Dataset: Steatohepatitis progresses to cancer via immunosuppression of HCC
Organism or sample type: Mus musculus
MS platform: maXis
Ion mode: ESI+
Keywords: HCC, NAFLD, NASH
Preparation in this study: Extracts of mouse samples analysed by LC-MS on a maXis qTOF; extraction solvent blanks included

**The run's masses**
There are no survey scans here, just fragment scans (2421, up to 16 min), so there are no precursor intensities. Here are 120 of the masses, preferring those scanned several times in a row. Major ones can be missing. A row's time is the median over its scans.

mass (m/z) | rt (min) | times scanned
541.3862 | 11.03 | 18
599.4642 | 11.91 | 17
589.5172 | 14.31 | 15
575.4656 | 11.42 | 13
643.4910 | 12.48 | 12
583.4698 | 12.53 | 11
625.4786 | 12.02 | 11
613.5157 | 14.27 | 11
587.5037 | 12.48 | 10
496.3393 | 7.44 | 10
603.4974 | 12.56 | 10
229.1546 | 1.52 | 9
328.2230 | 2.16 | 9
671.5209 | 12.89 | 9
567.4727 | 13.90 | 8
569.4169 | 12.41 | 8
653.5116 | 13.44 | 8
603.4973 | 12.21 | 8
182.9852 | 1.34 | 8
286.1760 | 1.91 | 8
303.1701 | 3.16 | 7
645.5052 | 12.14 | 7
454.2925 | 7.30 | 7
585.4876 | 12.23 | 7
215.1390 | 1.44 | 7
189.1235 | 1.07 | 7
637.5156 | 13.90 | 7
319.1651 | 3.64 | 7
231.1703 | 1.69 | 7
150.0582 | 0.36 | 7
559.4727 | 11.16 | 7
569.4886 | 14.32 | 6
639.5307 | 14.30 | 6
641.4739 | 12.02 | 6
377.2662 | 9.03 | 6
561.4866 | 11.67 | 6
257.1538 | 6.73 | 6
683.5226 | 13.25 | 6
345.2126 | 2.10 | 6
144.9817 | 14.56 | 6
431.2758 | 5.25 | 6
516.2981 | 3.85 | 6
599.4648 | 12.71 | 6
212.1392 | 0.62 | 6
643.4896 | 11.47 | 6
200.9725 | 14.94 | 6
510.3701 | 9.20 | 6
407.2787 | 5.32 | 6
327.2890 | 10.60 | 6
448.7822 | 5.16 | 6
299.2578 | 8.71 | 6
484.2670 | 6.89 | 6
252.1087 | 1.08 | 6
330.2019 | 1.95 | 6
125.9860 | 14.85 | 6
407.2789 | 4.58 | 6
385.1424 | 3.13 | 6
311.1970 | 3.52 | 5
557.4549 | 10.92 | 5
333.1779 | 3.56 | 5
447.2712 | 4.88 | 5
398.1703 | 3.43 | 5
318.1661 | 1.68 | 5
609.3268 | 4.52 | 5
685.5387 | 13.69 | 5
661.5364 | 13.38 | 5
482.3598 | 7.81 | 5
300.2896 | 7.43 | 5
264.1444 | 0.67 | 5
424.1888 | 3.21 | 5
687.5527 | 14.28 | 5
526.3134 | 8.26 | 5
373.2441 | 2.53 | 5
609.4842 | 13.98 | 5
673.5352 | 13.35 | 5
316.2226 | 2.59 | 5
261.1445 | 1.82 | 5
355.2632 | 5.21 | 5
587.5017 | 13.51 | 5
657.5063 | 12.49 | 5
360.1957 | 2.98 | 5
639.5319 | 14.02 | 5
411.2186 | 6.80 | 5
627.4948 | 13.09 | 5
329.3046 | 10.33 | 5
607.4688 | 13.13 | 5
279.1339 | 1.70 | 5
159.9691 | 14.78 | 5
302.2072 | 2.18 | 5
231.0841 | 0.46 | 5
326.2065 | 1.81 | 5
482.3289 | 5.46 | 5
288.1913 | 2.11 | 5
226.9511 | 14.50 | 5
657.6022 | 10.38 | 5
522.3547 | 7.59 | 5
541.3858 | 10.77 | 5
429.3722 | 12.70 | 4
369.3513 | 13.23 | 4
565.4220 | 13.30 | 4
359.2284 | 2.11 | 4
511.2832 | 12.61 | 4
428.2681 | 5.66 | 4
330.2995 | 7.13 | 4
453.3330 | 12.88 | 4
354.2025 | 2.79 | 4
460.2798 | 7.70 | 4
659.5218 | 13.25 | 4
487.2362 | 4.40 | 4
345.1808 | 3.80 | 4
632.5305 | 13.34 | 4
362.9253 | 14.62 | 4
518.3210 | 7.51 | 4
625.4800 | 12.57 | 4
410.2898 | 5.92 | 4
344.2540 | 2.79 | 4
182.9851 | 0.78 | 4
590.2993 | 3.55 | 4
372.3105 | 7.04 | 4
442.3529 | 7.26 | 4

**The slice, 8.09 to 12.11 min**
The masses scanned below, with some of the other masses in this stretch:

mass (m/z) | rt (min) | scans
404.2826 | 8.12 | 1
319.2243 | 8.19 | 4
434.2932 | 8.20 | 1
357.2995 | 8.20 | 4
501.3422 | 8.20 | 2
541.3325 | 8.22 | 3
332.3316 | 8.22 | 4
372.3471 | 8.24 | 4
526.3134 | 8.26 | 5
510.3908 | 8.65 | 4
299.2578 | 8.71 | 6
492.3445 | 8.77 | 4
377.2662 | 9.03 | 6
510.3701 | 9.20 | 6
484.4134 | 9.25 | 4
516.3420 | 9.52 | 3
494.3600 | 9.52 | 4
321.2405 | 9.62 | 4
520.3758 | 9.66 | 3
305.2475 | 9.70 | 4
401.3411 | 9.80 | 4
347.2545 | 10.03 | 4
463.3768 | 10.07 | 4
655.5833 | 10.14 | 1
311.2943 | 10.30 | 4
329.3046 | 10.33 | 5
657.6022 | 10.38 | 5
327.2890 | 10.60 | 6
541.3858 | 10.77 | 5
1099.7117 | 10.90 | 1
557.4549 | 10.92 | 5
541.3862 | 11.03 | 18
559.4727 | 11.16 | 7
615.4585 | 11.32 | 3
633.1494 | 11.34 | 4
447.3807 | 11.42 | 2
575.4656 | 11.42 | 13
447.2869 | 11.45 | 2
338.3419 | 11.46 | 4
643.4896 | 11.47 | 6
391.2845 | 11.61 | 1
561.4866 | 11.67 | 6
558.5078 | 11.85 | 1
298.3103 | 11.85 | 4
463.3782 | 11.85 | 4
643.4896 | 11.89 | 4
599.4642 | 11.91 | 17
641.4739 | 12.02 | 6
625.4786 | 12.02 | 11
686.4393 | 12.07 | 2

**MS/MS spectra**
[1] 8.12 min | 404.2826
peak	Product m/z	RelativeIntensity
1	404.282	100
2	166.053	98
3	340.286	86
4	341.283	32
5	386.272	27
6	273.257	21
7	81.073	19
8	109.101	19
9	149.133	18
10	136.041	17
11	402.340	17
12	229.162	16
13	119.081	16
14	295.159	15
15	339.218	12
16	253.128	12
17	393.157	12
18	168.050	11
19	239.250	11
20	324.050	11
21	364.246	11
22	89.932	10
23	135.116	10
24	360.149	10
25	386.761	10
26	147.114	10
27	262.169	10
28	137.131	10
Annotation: Tentative composition C21H42NO4S+.
Peaks:
m/z 109.101 C8H13+
m/z 135.116 C10H15+
m/z 149.133 C11H17+
m/z 166.053 C5H12NO3S+
m/z 229.162 C13H25OS+
m/z 273.257 C20H33+
m/z 340.286 C20H38NO3+
m/z 386.272 C21H40NO3S+
m/z 404.282 C21H42NO4S+ precursor

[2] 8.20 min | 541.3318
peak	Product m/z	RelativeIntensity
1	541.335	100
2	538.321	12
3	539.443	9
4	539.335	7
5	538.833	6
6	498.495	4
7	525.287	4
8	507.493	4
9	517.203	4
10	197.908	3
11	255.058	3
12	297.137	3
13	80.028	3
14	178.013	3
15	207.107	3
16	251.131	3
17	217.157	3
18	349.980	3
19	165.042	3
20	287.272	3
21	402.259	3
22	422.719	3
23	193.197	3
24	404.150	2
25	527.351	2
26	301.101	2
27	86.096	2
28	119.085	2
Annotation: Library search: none. No confident formula. By mass alone: 119.085 C9H11+, 86.096 C5H12N+.

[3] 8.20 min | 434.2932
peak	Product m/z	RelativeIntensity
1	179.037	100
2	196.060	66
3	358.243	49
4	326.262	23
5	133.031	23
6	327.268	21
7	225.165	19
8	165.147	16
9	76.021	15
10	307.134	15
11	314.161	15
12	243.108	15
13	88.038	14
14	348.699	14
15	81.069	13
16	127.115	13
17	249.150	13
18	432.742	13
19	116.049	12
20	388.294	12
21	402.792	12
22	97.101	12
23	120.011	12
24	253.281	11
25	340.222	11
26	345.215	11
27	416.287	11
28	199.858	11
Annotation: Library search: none. No confident formula. By mass alone: 116.049 C8H6N+, 97.101 C7H13+.

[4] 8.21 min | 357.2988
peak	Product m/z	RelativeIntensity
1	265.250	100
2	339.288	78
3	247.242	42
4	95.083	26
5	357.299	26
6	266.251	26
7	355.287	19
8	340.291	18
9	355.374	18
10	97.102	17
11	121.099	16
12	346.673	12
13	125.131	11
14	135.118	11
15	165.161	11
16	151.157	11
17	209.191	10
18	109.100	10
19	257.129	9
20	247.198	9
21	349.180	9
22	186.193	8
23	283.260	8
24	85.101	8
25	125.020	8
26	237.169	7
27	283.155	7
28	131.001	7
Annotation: Ion formula C21H41O4+; adduct and structure open. Much of the strong signal is not assigned to this ion.

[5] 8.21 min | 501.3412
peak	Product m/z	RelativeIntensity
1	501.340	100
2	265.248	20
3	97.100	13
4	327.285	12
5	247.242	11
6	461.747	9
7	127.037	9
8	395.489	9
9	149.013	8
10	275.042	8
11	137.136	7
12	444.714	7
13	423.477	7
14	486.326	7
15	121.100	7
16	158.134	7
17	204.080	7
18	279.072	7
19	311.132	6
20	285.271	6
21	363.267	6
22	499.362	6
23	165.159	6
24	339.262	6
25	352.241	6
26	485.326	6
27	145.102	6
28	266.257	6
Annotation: Tentative composition C27H49O8+. This scan alone may not settle the call.

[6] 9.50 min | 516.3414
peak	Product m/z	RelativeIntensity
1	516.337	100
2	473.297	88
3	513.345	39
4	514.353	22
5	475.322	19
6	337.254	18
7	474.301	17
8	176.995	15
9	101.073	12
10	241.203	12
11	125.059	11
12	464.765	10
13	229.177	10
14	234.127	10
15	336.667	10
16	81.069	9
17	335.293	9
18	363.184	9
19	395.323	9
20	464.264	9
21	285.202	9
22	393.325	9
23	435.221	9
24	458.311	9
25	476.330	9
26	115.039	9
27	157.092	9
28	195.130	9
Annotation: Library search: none. No confident formula. By mass alone: 115.039 C5H7O3+, 81.069 C6H9+.

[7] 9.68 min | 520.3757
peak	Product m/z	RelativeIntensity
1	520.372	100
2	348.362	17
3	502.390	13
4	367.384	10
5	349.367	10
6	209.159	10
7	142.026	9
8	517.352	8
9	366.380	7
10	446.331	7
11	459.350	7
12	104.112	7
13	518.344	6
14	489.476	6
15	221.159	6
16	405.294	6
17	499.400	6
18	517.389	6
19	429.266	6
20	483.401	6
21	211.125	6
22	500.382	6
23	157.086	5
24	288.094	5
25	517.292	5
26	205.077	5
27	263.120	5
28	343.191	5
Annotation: Tentative composition C27H55NO6P+. This scan alone may not settle the call.

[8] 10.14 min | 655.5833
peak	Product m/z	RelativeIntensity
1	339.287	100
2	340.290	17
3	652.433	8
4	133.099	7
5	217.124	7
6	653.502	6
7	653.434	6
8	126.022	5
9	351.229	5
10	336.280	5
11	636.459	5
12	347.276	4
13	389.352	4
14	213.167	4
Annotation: Tentative composition C38H80NaO6+. This scan alone may not settle the call.

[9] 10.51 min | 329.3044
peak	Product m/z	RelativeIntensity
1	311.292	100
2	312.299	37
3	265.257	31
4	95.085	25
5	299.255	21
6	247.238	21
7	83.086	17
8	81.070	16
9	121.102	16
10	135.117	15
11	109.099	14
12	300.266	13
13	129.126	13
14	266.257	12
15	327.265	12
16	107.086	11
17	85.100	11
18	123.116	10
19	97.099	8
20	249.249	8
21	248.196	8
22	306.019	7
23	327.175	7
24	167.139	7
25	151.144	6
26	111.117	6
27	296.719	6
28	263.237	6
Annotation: Ion formula C20H41O3+; adduct and structure open. This scan alone may not settle the call.

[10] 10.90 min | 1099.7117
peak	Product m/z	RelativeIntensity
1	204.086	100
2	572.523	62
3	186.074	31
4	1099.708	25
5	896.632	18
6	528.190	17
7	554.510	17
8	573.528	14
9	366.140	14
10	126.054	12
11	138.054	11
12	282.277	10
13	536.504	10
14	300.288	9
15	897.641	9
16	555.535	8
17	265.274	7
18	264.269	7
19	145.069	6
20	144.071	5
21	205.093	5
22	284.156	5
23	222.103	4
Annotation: Tentative composition C54H103N2O20+.
Peaks:
m/z 126.054 C6H8NO2+
m/z 138.054 C7H8NO2+
m/z 204.086 C8H14NO5+
m/z 264.269 C18H34N+
m/z 282.277 C18H36NO+
m/z 300.288 C18H38NO2+
m/z 366.140 C14H24NO10+
m/z 896.632 C46H90NO15+
m/z 1099.708 C54H103N2O20+ precursor

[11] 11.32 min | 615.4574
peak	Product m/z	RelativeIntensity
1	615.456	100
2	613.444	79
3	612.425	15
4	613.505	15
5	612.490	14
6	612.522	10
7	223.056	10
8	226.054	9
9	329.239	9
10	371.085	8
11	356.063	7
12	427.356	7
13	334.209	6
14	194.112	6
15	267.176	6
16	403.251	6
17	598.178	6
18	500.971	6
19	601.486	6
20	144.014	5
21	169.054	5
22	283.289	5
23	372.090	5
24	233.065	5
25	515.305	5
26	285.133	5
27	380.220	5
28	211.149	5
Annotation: Tentative composition C36H64NaO6+. This scan alone may not settle the call.

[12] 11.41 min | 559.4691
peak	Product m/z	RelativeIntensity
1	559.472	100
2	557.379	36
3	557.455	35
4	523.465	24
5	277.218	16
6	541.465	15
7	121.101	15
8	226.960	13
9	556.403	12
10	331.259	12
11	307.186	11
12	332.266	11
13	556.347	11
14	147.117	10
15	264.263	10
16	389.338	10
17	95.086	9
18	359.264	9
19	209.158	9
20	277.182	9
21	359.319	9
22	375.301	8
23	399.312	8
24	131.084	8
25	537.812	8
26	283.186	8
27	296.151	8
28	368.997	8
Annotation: Tentative composition C36H63O4+. This scan alone may not settle the call.

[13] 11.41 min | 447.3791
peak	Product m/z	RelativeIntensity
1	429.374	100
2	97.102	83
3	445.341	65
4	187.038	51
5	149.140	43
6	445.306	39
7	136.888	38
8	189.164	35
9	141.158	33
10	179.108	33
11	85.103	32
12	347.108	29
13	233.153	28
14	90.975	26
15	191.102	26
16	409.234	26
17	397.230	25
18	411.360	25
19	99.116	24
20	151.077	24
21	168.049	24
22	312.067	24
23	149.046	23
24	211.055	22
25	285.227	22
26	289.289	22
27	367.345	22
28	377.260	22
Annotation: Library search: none. No confident formula. By mass alone: 149.140 C5H17N4O+, 99.116 C7H15+, 97.102 C7H13+.

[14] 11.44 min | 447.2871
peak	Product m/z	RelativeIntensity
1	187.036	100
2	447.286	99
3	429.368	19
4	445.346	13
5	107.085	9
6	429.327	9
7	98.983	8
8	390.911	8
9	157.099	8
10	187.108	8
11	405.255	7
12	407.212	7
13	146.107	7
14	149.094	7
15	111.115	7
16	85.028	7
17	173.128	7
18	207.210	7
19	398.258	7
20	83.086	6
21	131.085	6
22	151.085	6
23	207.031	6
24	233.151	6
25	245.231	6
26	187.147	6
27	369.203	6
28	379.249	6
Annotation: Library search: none. No confident formula. By mass alone: 131.085 C10H11+, 107.085 C8H11+, 85.028 C4H5O2+, 83.086 C6H11+.

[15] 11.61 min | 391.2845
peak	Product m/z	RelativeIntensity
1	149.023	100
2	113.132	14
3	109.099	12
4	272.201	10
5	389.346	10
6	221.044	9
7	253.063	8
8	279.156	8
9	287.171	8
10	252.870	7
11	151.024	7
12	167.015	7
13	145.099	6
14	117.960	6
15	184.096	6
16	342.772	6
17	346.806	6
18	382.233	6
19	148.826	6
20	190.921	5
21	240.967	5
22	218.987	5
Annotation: C24H39O4+; most likely C24H38O4 as [M+H]+. No structure assigned. Class: Benzene and substituted derivatives.
Peaks:
m/z 113.132 C8H17+
m/z 149.023 C8H5O3+
Possible structures for C24H38O4 [M+H]+ (probability):
Dioctyl Phthalate, CCCCCCCCOC(=O)c1ccccc1C(=O)OCCCCCCCC, p=7%
Di-n-2-propylpentylphthalate, CCCC(CCC)COC(=O)c1ccccc1C(=O)OCC(CCC)CCC, p=4%
not listed, p=89%

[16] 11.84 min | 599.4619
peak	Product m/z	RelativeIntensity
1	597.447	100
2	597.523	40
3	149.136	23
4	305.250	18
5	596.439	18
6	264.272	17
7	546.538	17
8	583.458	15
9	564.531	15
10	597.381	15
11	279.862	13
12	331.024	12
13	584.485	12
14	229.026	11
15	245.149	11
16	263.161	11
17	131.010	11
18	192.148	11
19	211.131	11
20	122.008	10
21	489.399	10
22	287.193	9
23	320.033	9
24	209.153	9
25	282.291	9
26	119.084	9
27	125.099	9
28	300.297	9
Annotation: Tentative composition C36H64NaO5+. Another ion of the same compound would help confirm this.

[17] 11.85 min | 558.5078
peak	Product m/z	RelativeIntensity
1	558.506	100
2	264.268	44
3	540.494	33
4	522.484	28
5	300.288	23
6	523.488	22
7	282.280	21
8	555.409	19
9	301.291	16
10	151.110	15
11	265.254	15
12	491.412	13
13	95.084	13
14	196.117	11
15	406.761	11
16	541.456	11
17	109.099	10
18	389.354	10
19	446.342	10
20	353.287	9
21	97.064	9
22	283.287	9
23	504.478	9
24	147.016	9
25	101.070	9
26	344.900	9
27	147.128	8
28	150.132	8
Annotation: Likely the lipid Cer 33:0;O4 (C33H67NO5, [M+H]+).

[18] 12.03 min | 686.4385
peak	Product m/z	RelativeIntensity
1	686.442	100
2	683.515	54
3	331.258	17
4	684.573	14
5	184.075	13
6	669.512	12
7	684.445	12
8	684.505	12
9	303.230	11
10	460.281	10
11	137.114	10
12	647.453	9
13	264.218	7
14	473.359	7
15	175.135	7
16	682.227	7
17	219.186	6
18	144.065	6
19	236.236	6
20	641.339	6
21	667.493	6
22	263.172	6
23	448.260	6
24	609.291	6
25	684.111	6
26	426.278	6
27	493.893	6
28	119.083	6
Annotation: Tentative composition C36H65NO9P+.

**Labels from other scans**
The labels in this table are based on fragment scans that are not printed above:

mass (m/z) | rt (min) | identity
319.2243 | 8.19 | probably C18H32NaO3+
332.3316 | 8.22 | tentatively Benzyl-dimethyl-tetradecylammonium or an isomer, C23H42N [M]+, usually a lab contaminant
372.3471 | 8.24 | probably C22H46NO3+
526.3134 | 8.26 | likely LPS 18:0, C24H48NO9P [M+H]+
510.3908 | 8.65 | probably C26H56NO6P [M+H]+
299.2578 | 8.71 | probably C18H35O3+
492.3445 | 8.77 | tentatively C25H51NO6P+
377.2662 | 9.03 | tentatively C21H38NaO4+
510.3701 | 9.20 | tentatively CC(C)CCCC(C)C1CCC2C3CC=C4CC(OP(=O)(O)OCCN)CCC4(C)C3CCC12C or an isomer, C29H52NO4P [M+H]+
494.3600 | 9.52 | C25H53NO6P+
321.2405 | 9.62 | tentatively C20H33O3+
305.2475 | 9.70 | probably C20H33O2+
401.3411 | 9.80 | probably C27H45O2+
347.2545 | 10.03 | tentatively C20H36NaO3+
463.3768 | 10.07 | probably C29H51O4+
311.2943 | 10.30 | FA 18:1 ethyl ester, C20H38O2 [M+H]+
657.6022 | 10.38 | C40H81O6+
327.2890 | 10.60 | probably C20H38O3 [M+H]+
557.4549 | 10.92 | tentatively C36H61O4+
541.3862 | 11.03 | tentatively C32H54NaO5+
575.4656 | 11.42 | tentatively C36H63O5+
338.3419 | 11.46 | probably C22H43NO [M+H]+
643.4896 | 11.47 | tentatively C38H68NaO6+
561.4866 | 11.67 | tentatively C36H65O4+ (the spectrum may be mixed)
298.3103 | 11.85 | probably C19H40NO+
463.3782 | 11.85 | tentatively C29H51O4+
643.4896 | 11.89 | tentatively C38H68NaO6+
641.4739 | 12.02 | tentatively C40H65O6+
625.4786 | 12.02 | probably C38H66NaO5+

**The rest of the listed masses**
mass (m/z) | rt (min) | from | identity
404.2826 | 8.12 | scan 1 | tentatively C21H42NO4S+
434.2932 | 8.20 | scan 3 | unknown
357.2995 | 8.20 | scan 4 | probably C21H41O4+ (the spectrum may be mixed)
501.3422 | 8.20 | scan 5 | tentatively C27H49O8+
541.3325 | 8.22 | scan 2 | unknown
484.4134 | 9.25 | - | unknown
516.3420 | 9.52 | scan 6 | unknown
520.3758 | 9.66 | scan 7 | tentatively C27H55NO6P+
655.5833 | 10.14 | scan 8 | tentatively C38H80NaO6+
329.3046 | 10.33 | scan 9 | probably C20H41O3+
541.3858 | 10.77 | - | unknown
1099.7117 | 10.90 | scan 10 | tentatively C54H103N2O20+
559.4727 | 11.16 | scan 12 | tentatively C36H63O4+
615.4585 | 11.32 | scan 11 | tentatively C36H64NaO6+
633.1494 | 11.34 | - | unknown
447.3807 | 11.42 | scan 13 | unknown
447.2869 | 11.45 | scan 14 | unknown
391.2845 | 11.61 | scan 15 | probably C24H38O4 [M+H]+
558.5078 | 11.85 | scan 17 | likely Cer 33:0;O4, C33H67NO5 [M+H]+
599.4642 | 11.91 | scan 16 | tentatively C36H64NaO5+
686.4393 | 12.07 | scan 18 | tentatively C36H65NO9P+